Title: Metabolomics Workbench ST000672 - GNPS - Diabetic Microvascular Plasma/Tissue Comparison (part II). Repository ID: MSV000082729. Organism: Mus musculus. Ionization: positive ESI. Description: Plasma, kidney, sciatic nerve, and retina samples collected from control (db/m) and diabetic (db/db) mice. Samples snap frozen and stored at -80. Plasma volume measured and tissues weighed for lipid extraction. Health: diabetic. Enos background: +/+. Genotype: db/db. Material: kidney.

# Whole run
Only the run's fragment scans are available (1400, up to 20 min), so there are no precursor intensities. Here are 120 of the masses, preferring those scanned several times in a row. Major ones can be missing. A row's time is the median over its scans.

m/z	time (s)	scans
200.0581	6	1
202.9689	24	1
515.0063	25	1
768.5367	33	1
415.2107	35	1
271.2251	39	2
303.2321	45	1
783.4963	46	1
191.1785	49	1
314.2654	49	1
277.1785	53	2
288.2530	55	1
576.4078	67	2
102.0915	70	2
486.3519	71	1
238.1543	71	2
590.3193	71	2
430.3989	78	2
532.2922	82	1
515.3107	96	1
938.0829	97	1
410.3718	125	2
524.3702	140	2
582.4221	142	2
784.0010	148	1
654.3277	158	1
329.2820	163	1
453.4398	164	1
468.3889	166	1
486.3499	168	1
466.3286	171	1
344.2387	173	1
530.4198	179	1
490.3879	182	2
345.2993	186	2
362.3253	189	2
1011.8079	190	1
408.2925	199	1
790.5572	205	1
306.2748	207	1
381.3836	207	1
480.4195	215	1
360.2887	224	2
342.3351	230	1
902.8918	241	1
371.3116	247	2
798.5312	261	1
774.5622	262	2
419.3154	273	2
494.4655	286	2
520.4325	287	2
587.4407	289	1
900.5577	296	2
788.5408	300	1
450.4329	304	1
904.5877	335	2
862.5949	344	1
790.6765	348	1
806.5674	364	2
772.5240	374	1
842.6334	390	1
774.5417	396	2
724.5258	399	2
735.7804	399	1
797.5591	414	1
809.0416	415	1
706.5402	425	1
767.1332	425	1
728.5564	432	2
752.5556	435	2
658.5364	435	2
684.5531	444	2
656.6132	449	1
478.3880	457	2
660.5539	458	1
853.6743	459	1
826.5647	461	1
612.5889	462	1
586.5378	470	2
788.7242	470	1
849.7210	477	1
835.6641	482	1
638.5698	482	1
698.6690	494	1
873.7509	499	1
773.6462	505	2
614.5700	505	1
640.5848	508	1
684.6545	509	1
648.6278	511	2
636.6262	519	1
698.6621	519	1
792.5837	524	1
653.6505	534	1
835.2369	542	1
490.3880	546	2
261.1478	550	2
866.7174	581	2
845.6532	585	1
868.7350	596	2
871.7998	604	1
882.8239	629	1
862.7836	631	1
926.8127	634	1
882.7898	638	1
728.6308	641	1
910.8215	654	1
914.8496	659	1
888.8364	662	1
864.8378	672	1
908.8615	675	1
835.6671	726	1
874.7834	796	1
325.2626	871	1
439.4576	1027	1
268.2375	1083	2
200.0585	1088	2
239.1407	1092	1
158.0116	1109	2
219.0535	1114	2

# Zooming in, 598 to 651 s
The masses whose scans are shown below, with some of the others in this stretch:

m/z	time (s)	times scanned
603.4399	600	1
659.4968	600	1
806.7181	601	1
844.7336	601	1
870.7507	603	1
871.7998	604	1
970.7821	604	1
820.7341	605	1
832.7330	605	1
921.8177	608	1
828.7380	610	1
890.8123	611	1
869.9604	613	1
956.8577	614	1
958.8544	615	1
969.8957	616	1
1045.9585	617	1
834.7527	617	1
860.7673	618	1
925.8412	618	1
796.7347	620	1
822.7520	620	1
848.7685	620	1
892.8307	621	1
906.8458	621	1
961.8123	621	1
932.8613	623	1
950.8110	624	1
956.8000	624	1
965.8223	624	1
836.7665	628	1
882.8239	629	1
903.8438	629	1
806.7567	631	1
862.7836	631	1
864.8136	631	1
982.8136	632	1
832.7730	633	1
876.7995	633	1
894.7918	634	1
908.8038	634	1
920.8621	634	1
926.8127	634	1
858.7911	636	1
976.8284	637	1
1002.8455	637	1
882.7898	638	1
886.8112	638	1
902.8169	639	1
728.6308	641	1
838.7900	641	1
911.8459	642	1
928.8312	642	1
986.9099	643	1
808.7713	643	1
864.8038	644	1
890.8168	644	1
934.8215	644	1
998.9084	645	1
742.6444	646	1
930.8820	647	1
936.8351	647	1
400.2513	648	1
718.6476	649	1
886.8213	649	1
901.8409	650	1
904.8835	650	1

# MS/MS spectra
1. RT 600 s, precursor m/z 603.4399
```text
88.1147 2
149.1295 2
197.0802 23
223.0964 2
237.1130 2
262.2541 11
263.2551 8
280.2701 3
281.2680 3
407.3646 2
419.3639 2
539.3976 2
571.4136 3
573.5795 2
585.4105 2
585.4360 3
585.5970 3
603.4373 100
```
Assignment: Losses from the precursor: CH4O to 571.4136. Formula: undetermined. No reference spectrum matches.

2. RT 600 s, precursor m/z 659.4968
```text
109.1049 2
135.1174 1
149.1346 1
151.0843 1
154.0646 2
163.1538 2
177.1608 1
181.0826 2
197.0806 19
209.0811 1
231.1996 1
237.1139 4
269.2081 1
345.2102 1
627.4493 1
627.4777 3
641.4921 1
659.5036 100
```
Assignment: Fragments with one fitting formula: 135.1174 C10H15+. Candidate ion formulas, none certain: C39H67N2O6+ 0.23. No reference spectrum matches.

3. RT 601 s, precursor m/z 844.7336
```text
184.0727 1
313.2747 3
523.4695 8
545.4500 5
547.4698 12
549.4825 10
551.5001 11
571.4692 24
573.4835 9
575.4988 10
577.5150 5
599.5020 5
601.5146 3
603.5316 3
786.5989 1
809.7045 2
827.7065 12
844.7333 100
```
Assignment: The ion is C53H98NO6+.
Fragment ions: 313.2747 C19H37O3+ | 523.4695 C33H63O4+ | 547.4698 C35H63O4+ | 551.5001 C35H67O4+ | 571.4692 C37H63O4+ | 599.5020 C39H67O4+ | 603.5316 C39H71O4+ | 809.7045 C53H93O5+ | 844.7333 C53H98NO6+ (precursor)

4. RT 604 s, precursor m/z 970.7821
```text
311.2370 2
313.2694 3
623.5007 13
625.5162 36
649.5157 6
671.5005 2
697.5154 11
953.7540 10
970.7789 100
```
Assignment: Level 3: TG 60:11 | C63H100O6 | [M+NH4]+. Only the total of carbons and double bonds is known.
Fragment ions: 311.2370 C22H31O+ | 623.5007 C41H67O4+ | 625.5162 C41H69O4+ | 649.5157 C43H69O4+ | 671.5005 C45H67O4+ | 697.5154 C47H69O4+ | 953.7540 C63H101O6+ | 970.7789 C63H104NO6+ (precursor)

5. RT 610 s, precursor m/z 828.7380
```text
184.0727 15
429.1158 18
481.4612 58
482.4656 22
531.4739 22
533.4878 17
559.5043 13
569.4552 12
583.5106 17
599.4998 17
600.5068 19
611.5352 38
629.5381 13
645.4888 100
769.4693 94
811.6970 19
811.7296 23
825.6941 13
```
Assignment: Ion formula probably C53H98NO5+. Another ion of the same compound would help confirm this.

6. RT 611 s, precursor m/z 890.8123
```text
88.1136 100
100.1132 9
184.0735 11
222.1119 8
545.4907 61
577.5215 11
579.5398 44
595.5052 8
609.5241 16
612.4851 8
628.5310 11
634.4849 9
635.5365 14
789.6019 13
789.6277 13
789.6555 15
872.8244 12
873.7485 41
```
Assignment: Ion formula probably C56H108NO6+.

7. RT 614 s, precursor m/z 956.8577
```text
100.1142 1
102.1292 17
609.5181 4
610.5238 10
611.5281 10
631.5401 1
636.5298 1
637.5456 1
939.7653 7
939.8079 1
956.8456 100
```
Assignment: Ion formula probably C61H114NO6+. A better scan would help confirm this.

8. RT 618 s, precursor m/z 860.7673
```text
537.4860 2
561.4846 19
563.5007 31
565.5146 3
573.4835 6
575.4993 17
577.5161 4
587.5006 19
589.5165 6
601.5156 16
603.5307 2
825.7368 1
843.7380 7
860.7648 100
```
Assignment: The ion is C54H102NO6+.
Fragment ions: 537.4860 C34H65O4+ | 561.4846 C36H65O4+ | 563.5007 C36H67O4+ | 577.5161 C37H69O4+ | 587.5006 C38H67O4+ | 589.5165 C38H69O4+ | 601.5156 C39H69O4+ | 825.7368 C54H97O5+ | 860.7648 C54H102NO6+ (precursor)

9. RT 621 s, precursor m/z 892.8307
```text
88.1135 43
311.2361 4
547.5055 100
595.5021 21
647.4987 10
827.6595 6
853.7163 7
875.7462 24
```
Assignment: Ion formula probably C56H110NO6+.
Fragment ions: 311.2361 C22H31O+ | 547.5055 C36H67O3+

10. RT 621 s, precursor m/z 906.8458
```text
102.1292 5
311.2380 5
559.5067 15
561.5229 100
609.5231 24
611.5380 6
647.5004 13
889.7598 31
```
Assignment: Likely formula C57H108O6 ([M+NH4]+, ion C57H112NO6+).
Fragment ions: 311.2380 C22H31O+ | 561.5229 C37H69O3+

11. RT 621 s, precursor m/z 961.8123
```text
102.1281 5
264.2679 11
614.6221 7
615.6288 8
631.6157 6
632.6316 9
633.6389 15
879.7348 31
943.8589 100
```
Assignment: Ion formula probably C61H110NaO6+. Another ion of the same compound would help confirm this.

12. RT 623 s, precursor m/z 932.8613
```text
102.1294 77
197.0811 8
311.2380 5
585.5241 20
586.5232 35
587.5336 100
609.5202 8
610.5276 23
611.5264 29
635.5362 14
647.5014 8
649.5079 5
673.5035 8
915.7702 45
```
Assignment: Ion formula probably C59H114NO6+.

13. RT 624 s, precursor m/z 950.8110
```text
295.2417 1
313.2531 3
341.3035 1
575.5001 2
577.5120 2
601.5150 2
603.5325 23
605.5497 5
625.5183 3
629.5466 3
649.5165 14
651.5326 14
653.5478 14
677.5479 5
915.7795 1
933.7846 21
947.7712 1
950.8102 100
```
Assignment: The ion is best explained as C61H108NO6+.
Fragment ions: 295.2417 C22H31+ | 313.2531 C22H33O+ | 341.3035 C21H41O3+ | 575.5001 C37H67O4+ | 603.5325 C39H71O4+ | 605.5497 C39H73O4+ | 625.5183 C41H69O4+ | 629.5466 C41H73O4+ | 649.5165 C43H69O4+ | 651.5326 C43H71O4+ | 653.5478 C43H73O4+ | 677.5479 C45H73O4+ | 915.7795 C61H103O5+ | 950.8102 C61H108NO6+ (precursor)

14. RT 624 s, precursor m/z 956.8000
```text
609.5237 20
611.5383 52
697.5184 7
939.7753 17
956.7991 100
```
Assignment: Losses from the precursor: NH3 to 939.7753. Formula: undetermined. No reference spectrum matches. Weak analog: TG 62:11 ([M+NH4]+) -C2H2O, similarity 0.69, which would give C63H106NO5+.

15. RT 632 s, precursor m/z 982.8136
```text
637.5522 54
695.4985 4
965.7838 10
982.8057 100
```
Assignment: Formula: undetermined. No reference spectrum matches. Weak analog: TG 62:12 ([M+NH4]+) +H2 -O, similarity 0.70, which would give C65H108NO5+.

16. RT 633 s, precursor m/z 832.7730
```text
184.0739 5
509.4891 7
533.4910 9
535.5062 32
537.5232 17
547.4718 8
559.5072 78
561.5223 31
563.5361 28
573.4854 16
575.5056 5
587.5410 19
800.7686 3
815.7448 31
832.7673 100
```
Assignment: Formula: undetermined. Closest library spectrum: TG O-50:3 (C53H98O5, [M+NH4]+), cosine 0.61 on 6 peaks; too weak to name it.

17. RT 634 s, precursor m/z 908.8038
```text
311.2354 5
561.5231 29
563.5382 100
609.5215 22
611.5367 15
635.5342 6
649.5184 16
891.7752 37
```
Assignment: Likely formula C59H102O5 ([M+NH4]+, ion C59H106NO5+). Class: Glycerolipids.
Fragment ions: 311.2354 C22H31O+ | 561.5231 C37H69O3+ | 563.5382 C37H71O3+ | 609.5215 C41H69O3+ | 611.5367 C41H71O3+ | 891.7752 C59H103O5+

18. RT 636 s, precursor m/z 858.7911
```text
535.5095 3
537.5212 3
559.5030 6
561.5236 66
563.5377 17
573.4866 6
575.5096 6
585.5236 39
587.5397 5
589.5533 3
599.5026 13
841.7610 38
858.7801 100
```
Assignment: Ion formula probably C55H104NO5+.
Fragment ions: 535.5095 C35H67O3+ | 537.5212 C35H69O3+ | 561.5236 C37H69O3+ | 563.5377 C37H71O3+ | 573.4866 C37H65O4+ | 585.5236 C39H69O3+ | 587.5397 C39H71O3+ | 589.5533 C39H73O3+ | 841.7610 C55H101O5+

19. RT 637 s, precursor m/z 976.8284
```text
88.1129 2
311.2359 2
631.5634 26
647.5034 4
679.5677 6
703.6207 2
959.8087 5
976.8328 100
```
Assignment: [M+NH4]+ of TG 60:8, C63H106O6 (rule-based lipid annotation).
Fragment ions: 88.1129 C5H14N+ | 311.2359 C22H31O+ | 631.5634 C41H75O4+ | 647.5034 C43H67O4+ | 679.5677 C45H75O4+ | 703.6207 C45H83O5+ | 959.8087 C63H107O6+ | 976.8328 C63H110NO6+ (precursor)

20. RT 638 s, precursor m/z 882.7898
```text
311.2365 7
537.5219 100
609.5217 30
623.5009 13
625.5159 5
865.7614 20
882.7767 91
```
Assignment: Ion formula probably C57H104NO5+.
Fragment ions: 311.2365 C22H31O+ | 537.5219 C35H69O3+ | 609.5217 C41H69O3+ | 625.5159 C41H69O4+ | 865.7614 C57H101O5+

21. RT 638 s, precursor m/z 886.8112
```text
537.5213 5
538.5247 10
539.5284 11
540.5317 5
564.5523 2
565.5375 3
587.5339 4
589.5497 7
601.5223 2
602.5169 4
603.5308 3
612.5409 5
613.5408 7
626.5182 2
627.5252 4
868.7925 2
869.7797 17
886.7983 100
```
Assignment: The ion is C57H106NO5+. The selected precursor is its M+2 isotope peak.

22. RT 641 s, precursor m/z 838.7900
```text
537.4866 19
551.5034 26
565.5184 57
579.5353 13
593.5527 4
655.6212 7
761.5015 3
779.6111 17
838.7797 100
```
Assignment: Ion formula probably C52H104NO6+.
Fragment ions: 537.4866 C34H65O4+ | 551.5034 C35H67O4+ | 565.5184 C36H69O4+ | 579.5353 C37H71O4+ | 593.5527 C38H73O4+ | 655.6212 C41H83O5+ | 838.7797 C52H104NO6+ (precursor)

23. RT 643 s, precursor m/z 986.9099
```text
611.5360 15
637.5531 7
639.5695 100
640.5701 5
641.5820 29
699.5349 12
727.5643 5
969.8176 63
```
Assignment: Ion formula probably C63H120NO6+. A better scan would help confirm this.

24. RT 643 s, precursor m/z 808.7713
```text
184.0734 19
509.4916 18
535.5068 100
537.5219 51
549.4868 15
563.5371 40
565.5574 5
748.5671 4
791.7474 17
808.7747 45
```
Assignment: Likely formula C51H98O5 ([M+NH4]+, ion C51H102NO5+).
Fragment ions: 509.4916 C33H65O3+ | 535.5068 C35H67O3+ | 537.5219 C35H69O3+ | 563.5371 C37H71O3+ | 565.5574 C37H73O3+ | 791.7474 C51H99O5+ | 808.7747 C51H102NO5+ (precursor)

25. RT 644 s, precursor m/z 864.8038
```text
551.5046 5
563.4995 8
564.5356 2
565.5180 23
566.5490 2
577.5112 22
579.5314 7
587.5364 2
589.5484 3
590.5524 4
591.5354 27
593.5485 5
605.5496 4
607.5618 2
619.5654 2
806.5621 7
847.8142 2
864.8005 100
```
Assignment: The ion is C54H106NO6+.
Fragment ions: 551.5046 C35H67O4+ | 564.5356 C36H70NO3+ | 565.5180 C36H69O4+ | 566.5490 C36H72NO3+ | 577.5112 C36H67NO4+• | 579.5314 C37H71O4+ | 590.5524 C38H72NO3+ | 591.5354 C38H71O4+ | 593.5485 C38H73O4+ | 605.5496 C39H73O4+ | 619.5654 C40H75O4+ | 864.8005 C54H106NO6+ (precursor)

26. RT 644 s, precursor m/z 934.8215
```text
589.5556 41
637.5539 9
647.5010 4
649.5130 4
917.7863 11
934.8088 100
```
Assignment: Likely formula C61H104O5 ([M+NH4]+, ion C61H108NO5+). Class: Glycerolipids.
Fragment ions: 589.5556 C39H73O3+ | 637.5539 C43H73O3+

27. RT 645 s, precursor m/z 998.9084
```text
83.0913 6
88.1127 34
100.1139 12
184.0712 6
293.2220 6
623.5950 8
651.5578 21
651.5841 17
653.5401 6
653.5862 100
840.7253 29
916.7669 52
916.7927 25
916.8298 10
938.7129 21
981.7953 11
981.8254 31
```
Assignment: Ion formula probably C64H120NO6+. Class: Glycerolipids.
Fragment ions: 623.5950 C40H79O4+ | 651.5578 C40H75O6+ | 653.5862 C44H77O3+ | 840.7253 C54H96O6+• | 916.8298 C58H110NO6+

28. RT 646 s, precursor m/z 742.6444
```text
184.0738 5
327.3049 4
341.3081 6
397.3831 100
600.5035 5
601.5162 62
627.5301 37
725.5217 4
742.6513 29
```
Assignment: Likely formula C51H80O2 ([M+NH4]+, ion C51H84NO2+). A better scan would help confirm this.
Fragment ions: 327.3049 C24H39+ | 397.3831 C29H49+ | 742.6513 C51H84NO2+ (precursor)

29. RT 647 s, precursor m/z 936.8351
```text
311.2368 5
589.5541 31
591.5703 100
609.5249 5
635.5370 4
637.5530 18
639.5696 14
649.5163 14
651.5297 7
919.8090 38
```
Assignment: Likely formula C61H106O5 ([M+NH4]+, ion C61H110NO5+).
Fragment ions: 311.2368 C22H31O+ | 589.5541 C39H73O3+ | 591.5703 C39H75O3+ | 609.5249 C41H69O3+ | 635.5370 C43H71O3+ | 637.5530 C43H73O3+ | 639.5696 C43H75O3+ | 919.8090 C61H107O5+

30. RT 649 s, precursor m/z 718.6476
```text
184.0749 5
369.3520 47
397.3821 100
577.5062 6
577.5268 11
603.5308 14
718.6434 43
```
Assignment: [M+NH4]+ of C49H80O2; a weak lead is SE 29:1/20:4, CCC=CCC=CCC=CCC=CCCCCCCC(=O)OC1CCC2(C)C(=CCC3C2CCC2(C)C(C(C)CCC(CC)C(C)C)CCC32)C1 or something close to it. Class: Steroids and steroid derivatives.
Fragment ions: 184.0749 C12H10NO+ | 369.3520 C27H45+ | 397.3821 C29H49+ | 718.6434 C49H84NO2+ (precursor)

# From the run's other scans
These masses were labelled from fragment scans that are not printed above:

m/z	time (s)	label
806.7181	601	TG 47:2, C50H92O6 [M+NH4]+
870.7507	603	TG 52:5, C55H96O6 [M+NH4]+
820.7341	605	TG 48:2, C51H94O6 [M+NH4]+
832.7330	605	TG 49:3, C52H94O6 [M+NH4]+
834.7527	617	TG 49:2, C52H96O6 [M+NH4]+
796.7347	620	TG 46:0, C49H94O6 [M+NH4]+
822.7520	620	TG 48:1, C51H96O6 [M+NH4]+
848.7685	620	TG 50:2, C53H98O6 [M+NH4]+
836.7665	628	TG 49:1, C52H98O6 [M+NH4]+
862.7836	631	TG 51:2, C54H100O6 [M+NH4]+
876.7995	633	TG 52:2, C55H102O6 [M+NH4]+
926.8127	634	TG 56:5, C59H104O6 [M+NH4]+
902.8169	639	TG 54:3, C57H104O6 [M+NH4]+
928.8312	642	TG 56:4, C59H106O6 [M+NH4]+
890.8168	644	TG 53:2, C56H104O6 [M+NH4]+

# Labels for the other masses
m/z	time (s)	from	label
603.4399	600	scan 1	unknown
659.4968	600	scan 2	unknown
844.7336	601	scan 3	C53H98NO6+
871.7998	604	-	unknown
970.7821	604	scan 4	TG 60:11, C63H100O6 [M+NH4]+
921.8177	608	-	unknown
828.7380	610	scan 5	tentatively C53H98NO5+
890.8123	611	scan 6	tentatively C56H108NO6+
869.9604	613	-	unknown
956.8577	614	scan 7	tentatively C61H114NO6+
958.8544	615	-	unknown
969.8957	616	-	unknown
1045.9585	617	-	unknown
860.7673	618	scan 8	C54H102NO6+
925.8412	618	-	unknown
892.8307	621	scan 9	tentatively C56H110NO6+
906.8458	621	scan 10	probably C57H108O6 [M+NH4]+
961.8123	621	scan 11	tentatively C61H110NaO6+
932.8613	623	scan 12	tentatively C59H114NO6+
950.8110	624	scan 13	C61H108NO6+
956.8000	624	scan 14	unknown
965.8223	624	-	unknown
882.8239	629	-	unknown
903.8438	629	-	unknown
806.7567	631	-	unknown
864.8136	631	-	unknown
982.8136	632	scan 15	unknown
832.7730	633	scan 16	unknown
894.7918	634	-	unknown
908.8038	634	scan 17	probably C59H102O5 [M+NH4]+
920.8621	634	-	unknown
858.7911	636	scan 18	tentatively C55H104NO5+
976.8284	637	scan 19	TG 60:8, C63H106O6 [M+NH4]+
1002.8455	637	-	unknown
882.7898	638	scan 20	tentatively C57H104NO5+
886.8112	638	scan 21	perhaps an isotope peak of C57H106NO5+
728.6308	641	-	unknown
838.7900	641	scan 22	tentatively C52H104NO6+
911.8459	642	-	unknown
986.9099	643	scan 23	tentatively C63H120NO6+
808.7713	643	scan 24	probably C51H98O5 [M+NH4]+
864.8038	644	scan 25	C54H106NO6+
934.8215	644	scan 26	probably C61H104O5 [M+NH4]+
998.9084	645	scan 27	tentatively C64H120NO6+
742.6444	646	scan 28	probably C51H80O2 [M+NH4]+
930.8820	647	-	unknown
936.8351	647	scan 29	probably C61H106O5 [M+NH4]+
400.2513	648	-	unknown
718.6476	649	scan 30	tentatively SE 29:1/20:4 or an isomer, C49H80O2 [M+NH4]+
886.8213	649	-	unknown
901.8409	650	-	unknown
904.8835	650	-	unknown